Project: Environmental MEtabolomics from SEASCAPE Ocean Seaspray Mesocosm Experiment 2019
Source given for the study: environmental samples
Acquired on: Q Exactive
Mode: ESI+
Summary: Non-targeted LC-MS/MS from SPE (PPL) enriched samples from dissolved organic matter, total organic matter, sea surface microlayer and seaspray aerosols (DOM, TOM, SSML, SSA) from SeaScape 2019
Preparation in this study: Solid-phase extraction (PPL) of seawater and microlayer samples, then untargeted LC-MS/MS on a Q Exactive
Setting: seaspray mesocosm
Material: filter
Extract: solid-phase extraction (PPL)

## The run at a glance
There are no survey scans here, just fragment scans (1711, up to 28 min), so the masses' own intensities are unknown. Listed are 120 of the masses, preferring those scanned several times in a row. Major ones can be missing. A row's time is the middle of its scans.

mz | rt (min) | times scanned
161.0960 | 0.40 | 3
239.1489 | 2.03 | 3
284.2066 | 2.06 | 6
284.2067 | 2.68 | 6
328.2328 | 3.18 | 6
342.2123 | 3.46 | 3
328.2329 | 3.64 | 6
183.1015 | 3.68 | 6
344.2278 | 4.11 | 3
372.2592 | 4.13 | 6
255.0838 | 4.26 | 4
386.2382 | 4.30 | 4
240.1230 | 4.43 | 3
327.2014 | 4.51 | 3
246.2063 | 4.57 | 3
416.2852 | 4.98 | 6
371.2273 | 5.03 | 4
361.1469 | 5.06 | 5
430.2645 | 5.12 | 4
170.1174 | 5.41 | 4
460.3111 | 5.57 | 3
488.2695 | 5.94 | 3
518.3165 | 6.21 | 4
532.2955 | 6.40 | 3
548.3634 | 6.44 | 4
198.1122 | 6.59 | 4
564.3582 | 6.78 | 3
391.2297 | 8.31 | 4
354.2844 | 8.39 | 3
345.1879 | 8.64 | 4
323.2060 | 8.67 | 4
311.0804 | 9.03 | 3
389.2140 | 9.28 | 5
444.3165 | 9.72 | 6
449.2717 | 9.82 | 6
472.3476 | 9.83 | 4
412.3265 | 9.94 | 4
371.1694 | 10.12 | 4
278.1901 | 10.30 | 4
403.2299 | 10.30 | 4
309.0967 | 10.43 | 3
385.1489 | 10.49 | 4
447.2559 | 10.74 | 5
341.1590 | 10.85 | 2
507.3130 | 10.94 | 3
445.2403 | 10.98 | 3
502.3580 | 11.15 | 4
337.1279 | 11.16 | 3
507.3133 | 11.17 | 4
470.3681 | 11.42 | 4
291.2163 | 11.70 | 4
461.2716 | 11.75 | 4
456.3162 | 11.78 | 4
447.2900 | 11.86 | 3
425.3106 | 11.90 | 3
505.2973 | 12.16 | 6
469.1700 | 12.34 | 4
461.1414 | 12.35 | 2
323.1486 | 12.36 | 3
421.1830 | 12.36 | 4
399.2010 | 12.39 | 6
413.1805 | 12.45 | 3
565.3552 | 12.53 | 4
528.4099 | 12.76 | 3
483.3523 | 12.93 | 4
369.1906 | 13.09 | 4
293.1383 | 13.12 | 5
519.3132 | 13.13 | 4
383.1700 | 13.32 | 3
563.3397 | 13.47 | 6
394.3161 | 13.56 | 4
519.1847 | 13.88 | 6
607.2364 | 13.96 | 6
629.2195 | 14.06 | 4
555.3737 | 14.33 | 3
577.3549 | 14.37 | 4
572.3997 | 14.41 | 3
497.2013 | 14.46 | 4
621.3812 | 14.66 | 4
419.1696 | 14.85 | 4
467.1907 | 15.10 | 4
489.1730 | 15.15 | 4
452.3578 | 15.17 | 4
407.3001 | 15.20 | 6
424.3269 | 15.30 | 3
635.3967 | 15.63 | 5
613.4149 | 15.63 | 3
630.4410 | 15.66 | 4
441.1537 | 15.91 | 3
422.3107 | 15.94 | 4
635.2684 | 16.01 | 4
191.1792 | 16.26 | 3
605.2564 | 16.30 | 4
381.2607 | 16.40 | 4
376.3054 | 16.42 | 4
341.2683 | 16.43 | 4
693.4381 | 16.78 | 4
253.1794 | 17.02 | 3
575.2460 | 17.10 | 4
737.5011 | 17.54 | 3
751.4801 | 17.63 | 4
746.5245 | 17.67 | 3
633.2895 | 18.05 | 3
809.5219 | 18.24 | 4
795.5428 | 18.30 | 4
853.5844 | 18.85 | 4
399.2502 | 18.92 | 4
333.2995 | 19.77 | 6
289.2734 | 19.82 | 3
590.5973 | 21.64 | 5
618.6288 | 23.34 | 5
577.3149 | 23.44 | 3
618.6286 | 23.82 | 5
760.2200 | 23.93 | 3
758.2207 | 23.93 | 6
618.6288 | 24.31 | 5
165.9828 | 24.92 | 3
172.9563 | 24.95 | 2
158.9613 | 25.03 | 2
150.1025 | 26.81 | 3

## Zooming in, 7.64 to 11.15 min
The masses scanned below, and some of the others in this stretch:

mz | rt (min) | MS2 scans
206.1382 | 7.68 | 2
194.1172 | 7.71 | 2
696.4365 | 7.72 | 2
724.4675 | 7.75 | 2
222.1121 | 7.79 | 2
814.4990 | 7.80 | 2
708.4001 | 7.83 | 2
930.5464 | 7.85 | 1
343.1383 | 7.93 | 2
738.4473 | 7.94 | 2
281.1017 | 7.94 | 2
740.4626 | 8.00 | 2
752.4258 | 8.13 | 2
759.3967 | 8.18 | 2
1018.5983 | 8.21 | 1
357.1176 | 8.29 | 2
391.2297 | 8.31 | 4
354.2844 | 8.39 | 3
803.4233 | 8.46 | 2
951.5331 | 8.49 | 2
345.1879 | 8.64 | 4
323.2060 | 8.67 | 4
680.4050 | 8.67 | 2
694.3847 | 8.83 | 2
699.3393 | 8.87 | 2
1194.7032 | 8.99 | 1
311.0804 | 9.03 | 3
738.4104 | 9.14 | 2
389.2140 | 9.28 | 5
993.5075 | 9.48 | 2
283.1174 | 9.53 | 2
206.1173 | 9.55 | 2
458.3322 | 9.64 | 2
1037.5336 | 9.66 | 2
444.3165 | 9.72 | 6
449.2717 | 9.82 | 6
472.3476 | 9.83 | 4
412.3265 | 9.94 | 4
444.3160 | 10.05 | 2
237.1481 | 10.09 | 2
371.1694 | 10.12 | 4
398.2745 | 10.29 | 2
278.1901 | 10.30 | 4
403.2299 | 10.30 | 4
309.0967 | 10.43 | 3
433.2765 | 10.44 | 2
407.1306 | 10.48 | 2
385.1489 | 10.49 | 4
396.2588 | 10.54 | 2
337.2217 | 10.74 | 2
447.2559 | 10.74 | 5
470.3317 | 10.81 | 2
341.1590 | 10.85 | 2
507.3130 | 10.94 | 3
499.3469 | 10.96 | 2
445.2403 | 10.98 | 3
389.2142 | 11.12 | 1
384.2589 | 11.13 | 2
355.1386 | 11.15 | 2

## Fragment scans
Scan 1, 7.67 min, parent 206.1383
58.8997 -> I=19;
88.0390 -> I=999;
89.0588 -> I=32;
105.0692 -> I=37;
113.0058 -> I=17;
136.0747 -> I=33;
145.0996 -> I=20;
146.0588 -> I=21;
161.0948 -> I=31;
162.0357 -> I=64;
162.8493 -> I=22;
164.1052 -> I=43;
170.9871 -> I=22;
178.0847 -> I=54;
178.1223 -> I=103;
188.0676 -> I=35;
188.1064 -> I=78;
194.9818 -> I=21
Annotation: C9H20NO4+; most likely C9H19NO4 as [M+H]+. No structure assigned. Likely class: Carboxylic acids and derivatives.
Peak formulas, by exact mass: 88.0390: C3H6NO2+ (loss of C6H14O2)

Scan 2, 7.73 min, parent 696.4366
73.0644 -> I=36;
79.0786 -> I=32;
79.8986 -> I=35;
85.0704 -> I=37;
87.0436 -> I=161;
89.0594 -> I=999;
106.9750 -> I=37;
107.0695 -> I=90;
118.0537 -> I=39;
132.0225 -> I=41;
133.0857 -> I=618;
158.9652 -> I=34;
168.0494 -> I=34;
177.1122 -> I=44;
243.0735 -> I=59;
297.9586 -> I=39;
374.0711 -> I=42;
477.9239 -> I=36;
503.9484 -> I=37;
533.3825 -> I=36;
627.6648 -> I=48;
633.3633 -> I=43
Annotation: [M+NH4]+ of C30H62O16, probably HO-PEG15-OH, OCCOCCOCCOCCOCCOCCOCCOCCOCCOCCOCCOCCOCCOCCOCCO. Likely class: Organooxygen compounds.
Peak formulas, by exact mass: 87.0436: C4H7O2+; 89.0594: C4H9O2+; 107.0695: C4H11O3+; 133.0857: C6H13O3+; 177.1122: C8H17O4+
Ranked candidates for C30H62O16 [M+NH4]+: HO-PEG15-OH, OCCOCCOCCOCCOCCOCCOCCOCCOCCOCCOCCOCCOCCOCCOCCO 86%; something else 14%

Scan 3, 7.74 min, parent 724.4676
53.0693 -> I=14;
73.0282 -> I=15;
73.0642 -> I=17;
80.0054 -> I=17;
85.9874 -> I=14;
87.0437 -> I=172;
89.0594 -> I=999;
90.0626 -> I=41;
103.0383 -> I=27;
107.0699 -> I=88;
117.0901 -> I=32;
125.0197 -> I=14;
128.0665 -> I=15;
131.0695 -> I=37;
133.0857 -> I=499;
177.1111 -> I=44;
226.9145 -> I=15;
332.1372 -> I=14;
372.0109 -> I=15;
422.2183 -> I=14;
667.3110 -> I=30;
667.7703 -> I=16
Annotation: Best ion formula, uncertain: C32H70NO16+.
Peak formulas, by exact mass: 87.0437: C4H7O2+; 89.0594: C4H9O2+; 107.0699: C4H11O3+; 133.0857: C6H13O3+; 177.1111: C8H17O4+
Ranked candidates for C32H66O16 [M+NH4]+: OCCOCCOCCOCCOCCOCCOCCOCCCCOCCOCCOCCOCCOCCOCCOCCO (in silico) 11%; CCOCCOCCOCCOCCOCCOCCOCCOCCOCCOCCOCCOCCOCCOCCOCCO 4%; something else 85%

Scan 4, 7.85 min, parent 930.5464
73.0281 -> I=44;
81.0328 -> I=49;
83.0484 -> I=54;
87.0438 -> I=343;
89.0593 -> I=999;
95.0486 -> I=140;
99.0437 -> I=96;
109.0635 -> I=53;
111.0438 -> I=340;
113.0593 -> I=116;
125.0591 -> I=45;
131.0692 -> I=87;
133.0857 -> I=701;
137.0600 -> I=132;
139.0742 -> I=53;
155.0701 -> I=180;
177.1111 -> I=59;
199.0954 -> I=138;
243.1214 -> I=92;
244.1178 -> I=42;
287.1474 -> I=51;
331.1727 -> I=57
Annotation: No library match. Formula: undetermined. Low-mass fragments fit 155.0701 C8H11O3+, 133.0857 C6H13O3+, 113.0593 C6H9O2+, 111.0438 C6H7O2+, 99.0437 C5H7O2+, 95.0486 C6H7O+, 89.0593 C4H9O2+, 87.0438 C4H7O2+, 83.0484 C5H7O+.

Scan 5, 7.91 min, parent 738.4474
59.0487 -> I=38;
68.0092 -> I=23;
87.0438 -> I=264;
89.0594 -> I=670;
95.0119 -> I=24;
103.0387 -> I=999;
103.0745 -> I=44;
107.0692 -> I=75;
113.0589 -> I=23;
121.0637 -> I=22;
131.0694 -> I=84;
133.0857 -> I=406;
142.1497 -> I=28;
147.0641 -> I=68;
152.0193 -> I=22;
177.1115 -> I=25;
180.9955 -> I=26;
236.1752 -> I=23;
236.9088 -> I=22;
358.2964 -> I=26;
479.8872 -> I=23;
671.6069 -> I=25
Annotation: C32H68NO17+; most likely C32H64O17 as [M+NH4]+. No structure assigned.
Peak formulas, by exact mass: 87.0438: C4H7O2+; 89.0594: C4H9O2+; 103.0387: C4H7O3+; 103.0745: C5H11O2+; 107.0692: C4H11O3+; 131.0694: C6H11O3+; 133.0857: C6H13O3+; 147.0641: C6H11O4+
Ranked candidates for C32H64O17 [M+NH4]+: CC(C)(C)OC(=O)COCCOCCOCCOCCOCCOCCOCCOCCOCCOCCOCCOCCOCCOO (in silico) 7%; CC(=O)OCCOCCOCCOCCOCCOCCOCCOCCOCCOCCOCCOCCOCCOCCOCCO 4%; something else 89%

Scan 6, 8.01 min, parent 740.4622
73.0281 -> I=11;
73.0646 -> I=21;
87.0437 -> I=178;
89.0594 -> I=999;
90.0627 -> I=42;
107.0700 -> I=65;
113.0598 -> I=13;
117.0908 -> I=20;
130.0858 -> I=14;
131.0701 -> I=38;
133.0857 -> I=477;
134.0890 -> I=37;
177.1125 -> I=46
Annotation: [M+NH4]+ of C32H66O17, probably HO-PEG16-OH, OCCOCCOCCOCCOCCOCCOCCOCCOCCOCCOCCOCCOCCOCCOCCOCCO. Likely class: Organooxygen compounds.
Peak formulas, by exact mass: 87.0437: C4H7O2+; 89.0594: C4H9O2+; 107.0700: C4H11O3+; 133.0857: C6H13O3+; 177.1125: C8H17O4+
Ranked candidates for C32H66O17 [M+NH4]+: HO-PEG16-OH, OCCOCCOCCOCCOCCOCCOCCOCCOCCOCCOCCOCCOCCOCCOCCOCCO 84%; something else 16%

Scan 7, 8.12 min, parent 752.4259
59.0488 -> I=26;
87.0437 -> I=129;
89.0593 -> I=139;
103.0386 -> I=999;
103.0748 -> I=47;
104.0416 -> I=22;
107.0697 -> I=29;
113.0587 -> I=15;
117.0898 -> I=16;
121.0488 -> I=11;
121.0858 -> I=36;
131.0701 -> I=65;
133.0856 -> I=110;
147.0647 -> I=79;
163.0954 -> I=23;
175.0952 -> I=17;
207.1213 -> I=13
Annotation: Best ion formula, uncertain: C32H66NO18+. Likely class: Carboxylic acids and derivatives.
Peak formulas, by exact mass: 87.0437: C4H7O2+; 89.0593: C4H9O2+; 103.0386: C4H7O3+; 103.0748: C5H11O2+; 131.0701: C6H11O3+; 133.0856: C6H13O3+; 147.0647: C6H11O4+
Ranked candidates for C32H62O18 [M+NH4]+: COC(=O)CCOCCOCCOCCOCCOCCOCCOCCOCCOCCOCCOCCOCCOCCOCC(=O)O (in silico) 7%; COC(=O)COCCOCCOCCOCCOCCOCCOCCOCCOCCOCCOCCOCCOCCOCC(=O)OC 5%; CC(=O)OCCOCCOCCOCCOCCOCCOCCOCCOCCOCCOCCOCCOCCOCCOCC(=O)O (in silico) 4%; something else 84%

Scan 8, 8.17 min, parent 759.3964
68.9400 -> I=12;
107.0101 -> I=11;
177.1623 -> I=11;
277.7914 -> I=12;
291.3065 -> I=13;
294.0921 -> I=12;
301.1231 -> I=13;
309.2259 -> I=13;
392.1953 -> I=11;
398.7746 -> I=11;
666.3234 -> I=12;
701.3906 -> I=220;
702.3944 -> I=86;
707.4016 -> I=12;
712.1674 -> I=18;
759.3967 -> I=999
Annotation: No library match. Candidate ion formulas, none certain: C36H64NaO13S+ 0.11.

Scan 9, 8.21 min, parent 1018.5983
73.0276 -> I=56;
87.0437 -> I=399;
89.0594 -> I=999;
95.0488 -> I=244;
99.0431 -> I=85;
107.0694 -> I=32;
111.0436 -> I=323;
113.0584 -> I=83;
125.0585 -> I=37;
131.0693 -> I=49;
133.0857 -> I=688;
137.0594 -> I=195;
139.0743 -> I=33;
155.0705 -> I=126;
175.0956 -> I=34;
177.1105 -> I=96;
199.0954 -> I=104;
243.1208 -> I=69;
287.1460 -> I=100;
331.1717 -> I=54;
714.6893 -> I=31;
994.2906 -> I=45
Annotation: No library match. Formula: undetermined. Low-mass fragments fit 137.0594 C8H9O2+, 133.0857 C6H13O3+, 111.0436 C6H7O2+, 95.0488 C6H7O+, 89.0594 C4H9O2+, 87.0437 C4H7O2+.

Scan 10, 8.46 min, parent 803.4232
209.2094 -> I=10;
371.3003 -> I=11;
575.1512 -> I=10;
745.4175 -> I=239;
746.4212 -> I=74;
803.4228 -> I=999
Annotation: Best ion formula, uncertain: C47H60N2NaO8+.
Ranked candidates for C47H60N2O8 [M+Na]+: C=C1C=CC=C(C2C3CCCC4(OC(C)=O)CCC(=C(C)C(=O)Cc5cccc6c5OC(=O)NC6N)C(CCCCO)C4(C3)C2O)COCC#CCC(C)=CCC1 (in silico) 13%; something else 87%

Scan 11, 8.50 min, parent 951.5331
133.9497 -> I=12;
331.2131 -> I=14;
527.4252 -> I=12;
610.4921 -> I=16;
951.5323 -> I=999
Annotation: Best ion formula, uncertain: C41H84NaO22+. This ion alone may not settle the call.

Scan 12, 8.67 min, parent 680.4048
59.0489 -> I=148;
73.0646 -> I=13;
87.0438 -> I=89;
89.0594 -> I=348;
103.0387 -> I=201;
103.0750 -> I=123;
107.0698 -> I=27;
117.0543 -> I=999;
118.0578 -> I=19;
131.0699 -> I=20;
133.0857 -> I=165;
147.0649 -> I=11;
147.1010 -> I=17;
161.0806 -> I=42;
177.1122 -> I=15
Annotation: [M+NH4]+ of C29H58O16; best candidate, uncertain: COC(=O)COCCOCCOCCOCCOCCOCCOCCOCCOCCOCCOCCOCCOCCO. Likely class: Carboxylic acids and derivatives.
Peak formulas, by exact mass: 59.0489: C3H7O+; 87.0438: C4H7O2+; 89.0594: C4H9O2+; 103.0387: C4H7O3+; 103.0750: C5H11O2+; 117.0543: C5H9O3+; 133.0857: C6H13O3+; 161.0806: C7H13O4+
Ranked candidates for C29H58O16 [M+NH4]+: COC(=O)COCCOCCOCCOCCOCCOCCOCCOCCOCCOCCOCCOCCOCCO 66%; O=C(O)CCOCCOCCOCCOCCOCCOCCOCCOCCOCCOCCOCCOCCOCCO 3%; something else 31%

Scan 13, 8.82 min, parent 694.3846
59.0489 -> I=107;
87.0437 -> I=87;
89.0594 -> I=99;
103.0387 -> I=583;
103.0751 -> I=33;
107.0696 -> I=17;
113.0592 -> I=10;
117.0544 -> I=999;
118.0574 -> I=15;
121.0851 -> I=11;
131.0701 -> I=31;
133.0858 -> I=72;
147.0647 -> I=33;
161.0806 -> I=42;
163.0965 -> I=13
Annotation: [M+NH4]+ of C29H56O17; best candidate, uncertain: COC(=O)COCCOCCOCCOCCOCCOCCOCCOCCOCCOCCOCCOCCOCC(=O)O. Likely class: Carboxylic acids and derivatives.
Peak formulas, by exact mass: 59.0489: C3H7O+; 87.0437: C4H7O2+; 89.0594: C4H9O2+; 103.0387: C4H7O3+; 117.0544: C5H9O3+; 133.0858: C6H13O3+; 161.0806: C7H13O4+
Ranked candidates for C29H56O17 [M+NH4]+: COC(=O)COCCOCCOCCOCCOCCOCCOCCOCCOCCOCCOCCOCCOCC(=O)O 62%; something else 38%

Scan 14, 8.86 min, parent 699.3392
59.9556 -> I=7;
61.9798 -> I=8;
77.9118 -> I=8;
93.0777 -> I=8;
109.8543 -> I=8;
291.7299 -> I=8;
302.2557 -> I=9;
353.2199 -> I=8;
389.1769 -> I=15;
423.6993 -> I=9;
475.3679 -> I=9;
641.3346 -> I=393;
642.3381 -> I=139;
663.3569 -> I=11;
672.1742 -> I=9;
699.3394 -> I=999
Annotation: Elutes with scan 13, and together they fit one molecule, C29H56O17, as [M+NH4]+ there and [M+Na]+ here. The ion is then C29H56NaO17+.
Ranked candidates for C29H56O17 [M+Na]+: COC(=O)COCCOCCOCCOCCOCCOCCOCCOCCOCCOCCOCCOCCOCC(=O)O 45%; something else 55%

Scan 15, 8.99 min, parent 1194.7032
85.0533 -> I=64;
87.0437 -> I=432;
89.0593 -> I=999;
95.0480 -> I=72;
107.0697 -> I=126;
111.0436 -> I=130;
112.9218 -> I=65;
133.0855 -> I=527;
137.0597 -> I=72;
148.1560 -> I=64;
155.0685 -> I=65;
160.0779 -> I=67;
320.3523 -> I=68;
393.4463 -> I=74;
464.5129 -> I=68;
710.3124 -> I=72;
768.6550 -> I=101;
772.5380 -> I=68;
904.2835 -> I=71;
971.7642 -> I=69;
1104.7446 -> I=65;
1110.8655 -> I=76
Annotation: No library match. Formula: undetermined. Low-mass fragments fit 137.0597 C8H9O2+, 133.0855 C6H13O3+, 111.0436 C6H7O2+, 107.0697 C4H11O3+, 89.0593 C4H9O2+, 87.0437 C4H7O2+.

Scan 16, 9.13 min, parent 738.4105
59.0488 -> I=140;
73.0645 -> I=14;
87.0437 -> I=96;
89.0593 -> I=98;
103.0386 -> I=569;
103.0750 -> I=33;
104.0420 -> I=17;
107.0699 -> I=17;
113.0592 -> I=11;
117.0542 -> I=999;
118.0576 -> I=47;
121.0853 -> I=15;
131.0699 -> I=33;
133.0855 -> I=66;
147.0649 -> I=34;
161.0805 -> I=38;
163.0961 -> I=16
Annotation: [M+NH4]+ of C31H60O18; best candidate, uncertain: COC(=O)COCCOCCOCCOCCOCCOCCOCCOCCOCCOCCOCCOCCOCCOCC(=O)O.
Peak formulas, by exact mass: 59.0488: C3H7O+; 87.0437: C4H7O2+; 89.0593: C4H9O2+; 103.0386: C4H7O3+; 117.0542: C5H9O3+; 133.0855: C6H13O3+
Ranked candidates for C31H60O18 [M+NH4]+: COC(=O)COCCOCCOCCOCCOCCOCCOCCOCCOCCOCCOCCOCCOCCOCC(=O)O 54%; something else 46%

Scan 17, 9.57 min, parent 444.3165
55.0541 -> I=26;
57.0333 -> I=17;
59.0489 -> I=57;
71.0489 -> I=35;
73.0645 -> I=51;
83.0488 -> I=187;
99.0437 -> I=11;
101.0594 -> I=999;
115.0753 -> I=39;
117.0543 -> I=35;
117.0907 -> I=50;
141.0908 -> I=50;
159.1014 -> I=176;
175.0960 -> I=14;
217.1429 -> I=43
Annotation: C20H46NO9+; most likely C20H42O9 as [M+NH4]+. No structure assigned. Likely class: Organooxygen compounds.
Peak formulas, by exact mass: 59.0489: C3H7O+; 73.0645: C4H9O+; 83.0488: C5H7O+; 101.0594: C5H9O2+; 117.0907: C6H13O2+; 141.0908: C8H13O2+; 159.1014: C8H15O3+; 217.1429: C11H21O4+

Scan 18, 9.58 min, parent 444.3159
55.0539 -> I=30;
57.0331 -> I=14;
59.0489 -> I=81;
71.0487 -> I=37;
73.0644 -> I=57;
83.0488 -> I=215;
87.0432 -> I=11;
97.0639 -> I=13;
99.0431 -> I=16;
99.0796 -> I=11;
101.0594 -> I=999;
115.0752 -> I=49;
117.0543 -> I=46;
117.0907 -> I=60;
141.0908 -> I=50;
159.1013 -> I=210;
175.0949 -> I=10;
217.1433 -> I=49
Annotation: C20H46NO9+; most likely C20H42O9 as [M+NH4]+. No structure assigned. Likely class: Organooxygen compounds.
Peak formulas, by exact mass: 59.0489: C3H7O+; 73.0644: C4H9O+; 83.0488: C5H7O+; 101.0594: C5H9O2+; 115.0752: C6H11O2+; 117.0543: C5H9O3+; 117.0907: C6H13O2+; 141.0908: C8H13O2+; 159.1013: C8H15O3+; 217.1433: C11H21O4+

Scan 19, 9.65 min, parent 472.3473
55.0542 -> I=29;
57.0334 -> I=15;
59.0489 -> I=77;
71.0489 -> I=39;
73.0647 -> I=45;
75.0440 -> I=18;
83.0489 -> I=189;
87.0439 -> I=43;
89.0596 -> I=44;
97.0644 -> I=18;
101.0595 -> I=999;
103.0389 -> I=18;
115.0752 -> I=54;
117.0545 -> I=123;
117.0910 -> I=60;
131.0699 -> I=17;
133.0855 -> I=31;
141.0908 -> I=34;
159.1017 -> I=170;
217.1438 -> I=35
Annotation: Best ion formula, uncertain: C22H50NO9+.
Peak formulas, by exact mass: 59.0489: C3H7O+; 73.0647: C4H9O+; 83.0489: C5H7O+; 87.0439: C4H7O2+; 89.0596: C4H9O2+; 101.0595: C5H9O2+; 115.0752: C6H11O2+; 117.0545: C5H9O3+; 117.0910: C6H13O2+; 159.1017: C8H15O3+

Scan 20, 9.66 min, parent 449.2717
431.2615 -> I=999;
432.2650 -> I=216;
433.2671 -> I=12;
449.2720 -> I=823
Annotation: C20H42NaO9+; most likely C20H42O9 as [M+Na]+. No structure assigned. Likely class: Organooxygen compounds. This ion alone may not settle the call.
Peak formulas, by exact mass: 431.2615: C20H40NaO8+ (loss of H2O); 449.2720: precursor

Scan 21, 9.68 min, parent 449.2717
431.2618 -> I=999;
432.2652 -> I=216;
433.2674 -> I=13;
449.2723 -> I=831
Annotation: C20H42NaO9+; most likely C20H42O9 as [M+Na]+. No structure assigned. Likely class: Organooxygen compounds. This ion alone may not settle the call.
Peak formulas, by exact mass: 431.2618: C20H40NaO8+ (loss of H2O); 449.2723: precursor

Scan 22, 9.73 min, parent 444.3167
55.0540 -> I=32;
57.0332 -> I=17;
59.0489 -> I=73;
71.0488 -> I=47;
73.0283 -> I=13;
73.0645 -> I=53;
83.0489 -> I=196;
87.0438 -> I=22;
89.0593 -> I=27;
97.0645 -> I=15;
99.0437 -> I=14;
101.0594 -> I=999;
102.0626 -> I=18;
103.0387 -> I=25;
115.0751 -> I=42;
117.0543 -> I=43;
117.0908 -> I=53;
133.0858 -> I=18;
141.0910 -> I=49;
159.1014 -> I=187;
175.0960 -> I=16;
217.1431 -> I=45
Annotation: C20H46NO9+; most likely C20H42O9 as [M+NH4]+. No structure assigned. Likely class: Organooxygen compounds.
Peak formulas, by exact mass: 59.0489: C3H7O+; 71.0488: C4H7O+; 73.0645: C4H9O+; 83.0489: C5H7O+; 101.0594: C5H9O2+; 115.0751: C6H11O2+; 117.0543: C5H9O3+; 117.0908: C6H13O2+; 141.0910: C8H13O2+; 159.1014: C8H15O3+; 217.1431: C11H21O4+

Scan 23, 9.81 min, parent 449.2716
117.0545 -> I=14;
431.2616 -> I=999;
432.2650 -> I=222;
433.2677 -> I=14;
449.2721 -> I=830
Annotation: C20H42NaO9+; most likely C20H42O9 as [M+Na]+. No structure assigned. Likely class: Organooxygen compounds. This ion alone may not settle the call.
Peak formulas, by exact mass: 431.2616: C20H40NaO8+ (loss of H2O); 449.2721: precursor

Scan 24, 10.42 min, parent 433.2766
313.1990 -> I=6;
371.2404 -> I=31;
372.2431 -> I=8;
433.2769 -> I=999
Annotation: C20H42NaO8+; most likely C20H42O8 as [M+Na]+. No structure assigned. This ion alone may not settle the call.
Peak formulas, by exact mass: 371.2404: C18H36NaO6+ (loss of C2H6O2); 433.2769: precursor

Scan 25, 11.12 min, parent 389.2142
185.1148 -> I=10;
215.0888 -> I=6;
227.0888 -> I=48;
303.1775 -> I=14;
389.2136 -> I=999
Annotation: C17H34NaO8+; most likely C17H34O8 as [M+Na]+. No structure assigned.
Peak formulas, by exact mass: 185.1148: C8H18NaO3+; 215.0888: C8H16NaO5+ (loss of C9H18O3); 227.0888: C9H16NaO5+ (loss of C8H18O3); 303.1775: C13H28NaO6+ (loss of C4H6O2); 389.2136: precursor

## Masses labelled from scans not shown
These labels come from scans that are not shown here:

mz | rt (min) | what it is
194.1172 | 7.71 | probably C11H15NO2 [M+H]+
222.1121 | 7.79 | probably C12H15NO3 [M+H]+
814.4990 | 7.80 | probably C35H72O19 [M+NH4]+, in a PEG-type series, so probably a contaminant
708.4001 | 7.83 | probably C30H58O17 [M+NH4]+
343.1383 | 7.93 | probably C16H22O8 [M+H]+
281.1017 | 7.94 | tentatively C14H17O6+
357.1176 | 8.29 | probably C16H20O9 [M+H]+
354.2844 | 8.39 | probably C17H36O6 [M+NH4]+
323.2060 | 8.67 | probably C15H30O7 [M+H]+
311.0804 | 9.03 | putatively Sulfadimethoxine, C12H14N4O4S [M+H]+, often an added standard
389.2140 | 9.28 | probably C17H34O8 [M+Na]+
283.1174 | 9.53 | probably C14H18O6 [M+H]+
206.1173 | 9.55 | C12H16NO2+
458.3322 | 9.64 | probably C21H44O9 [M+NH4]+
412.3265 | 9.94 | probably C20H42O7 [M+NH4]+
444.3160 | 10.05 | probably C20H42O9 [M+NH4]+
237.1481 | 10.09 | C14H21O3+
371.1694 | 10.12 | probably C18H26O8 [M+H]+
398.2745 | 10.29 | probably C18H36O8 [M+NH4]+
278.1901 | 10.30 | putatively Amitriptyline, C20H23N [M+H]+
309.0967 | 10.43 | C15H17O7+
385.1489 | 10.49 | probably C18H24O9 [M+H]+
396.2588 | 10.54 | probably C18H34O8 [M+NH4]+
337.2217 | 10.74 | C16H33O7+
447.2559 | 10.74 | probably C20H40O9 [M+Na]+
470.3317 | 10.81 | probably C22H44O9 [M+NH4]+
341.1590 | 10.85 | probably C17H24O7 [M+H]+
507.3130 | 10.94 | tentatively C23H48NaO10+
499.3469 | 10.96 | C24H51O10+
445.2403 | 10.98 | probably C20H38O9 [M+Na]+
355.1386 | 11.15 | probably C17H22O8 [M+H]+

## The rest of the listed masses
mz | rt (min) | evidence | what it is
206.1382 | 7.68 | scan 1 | probably C9H19NO4 [M+H]+
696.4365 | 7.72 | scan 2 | likely HO-PEG15-OH, C30H62O16 [M+NH4]+, usually a lab contaminant
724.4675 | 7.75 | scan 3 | tentatively C32H70NO16+, in a PEG-type series, so probably a contaminant
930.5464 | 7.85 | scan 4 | not assigned
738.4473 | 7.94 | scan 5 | probably C32H64O17 [M+NH4]+, in a PEG-type series, so probably a contaminant
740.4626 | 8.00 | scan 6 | likely HO-PEG16-OH, C32H66O17 [M+NH4]+, usually a lab contaminant
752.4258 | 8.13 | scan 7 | tentatively C32H66NO18+
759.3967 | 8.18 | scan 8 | not assigned
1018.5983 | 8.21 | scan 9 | not assigned
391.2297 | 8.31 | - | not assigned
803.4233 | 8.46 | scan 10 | tentatively C47H60N2NaO8+
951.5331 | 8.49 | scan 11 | tentatively C41H84NaO22+
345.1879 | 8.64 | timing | probably [M+Na]+ of the molecule that gives 323.2060 (C15H30O7)
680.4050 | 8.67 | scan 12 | tentatively COC(=O)COCCOCCOCCOCCOCCOCCOCCOCCOCCOCCOCCOCCOCCO, C29H58O16 [M+NH4]+, usually a lab contaminant
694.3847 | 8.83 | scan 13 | tentatively COC(=O)COCCOCCOCCOCCOCCOCCOCCOCCOCCOCCOCCOCCOCC(=O)O, C29H56O17 [M+NH4]+, usually a lab contaminant
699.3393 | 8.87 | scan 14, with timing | probably [M+Na]+ of the molecule that gives 694.3847 (C29H56O17), usually a lab contaminant
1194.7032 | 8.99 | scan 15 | not assigned
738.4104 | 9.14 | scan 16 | tentatively COC(=O)COCCOCCOCCOCCOCCOCCOCCOCCOCCOCCOCCOCCOCCOCC(=O)O, C31H60O18 [M+NH4]+, usually a lab contaminant
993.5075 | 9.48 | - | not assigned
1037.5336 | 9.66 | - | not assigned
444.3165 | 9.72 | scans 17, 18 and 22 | probably C20H42O9 [M+NH4]+
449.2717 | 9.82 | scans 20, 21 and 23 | probably C20H42O9 [M+Na]+
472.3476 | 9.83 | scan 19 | tentatively C22H50NO9+
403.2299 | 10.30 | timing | probably [M+Na]+ of the molecule that gives 398.2745 (C18H36O8)
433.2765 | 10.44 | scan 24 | probably C20H42O8 [M+Na]+
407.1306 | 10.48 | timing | probably [M+Na]+ of the molecule that gives 385.1489 (C18H24O9)
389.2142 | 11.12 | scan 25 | probably C17H34O8 [M+Na]+
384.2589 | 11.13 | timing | probably [M+NH4]+ of the molecule that gives 389.2142 (C17H34O8)

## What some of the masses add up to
- At 8.67 min, 2 masses probably come from one molecule, C15H30O7: 323.2060 [M+H]+ and 345.1879 [M+Na]+.
- At 8.83 min, 2 masses probably come from one molecule, tentatively COC(=O)COCCOCCOCCOCCOCCOCCOCCOCCOCCOCCOCCOCCOCC(=O)O (C29H56O17), usually a lab contaminant: 694.3847 [M+NH4]+ and 699.3393 [M+Na]+.
- At 10.29 min, 2 masses probably come from one molecule, C18H36O8: 398.2745 [M+NH4]+ and 403.2299 [M+Na]+.
- At 10.49 min, 2 masses probably come from one molecule, C18H24O9: 385.1489 [M+H]+ and 407.1306 [M+Na]+.
- At 11.12 min, 2 masses probably come from one molecule, C17H34O8: 389.2142 [M+Na]+ and 384.2589 [M+NH4]+.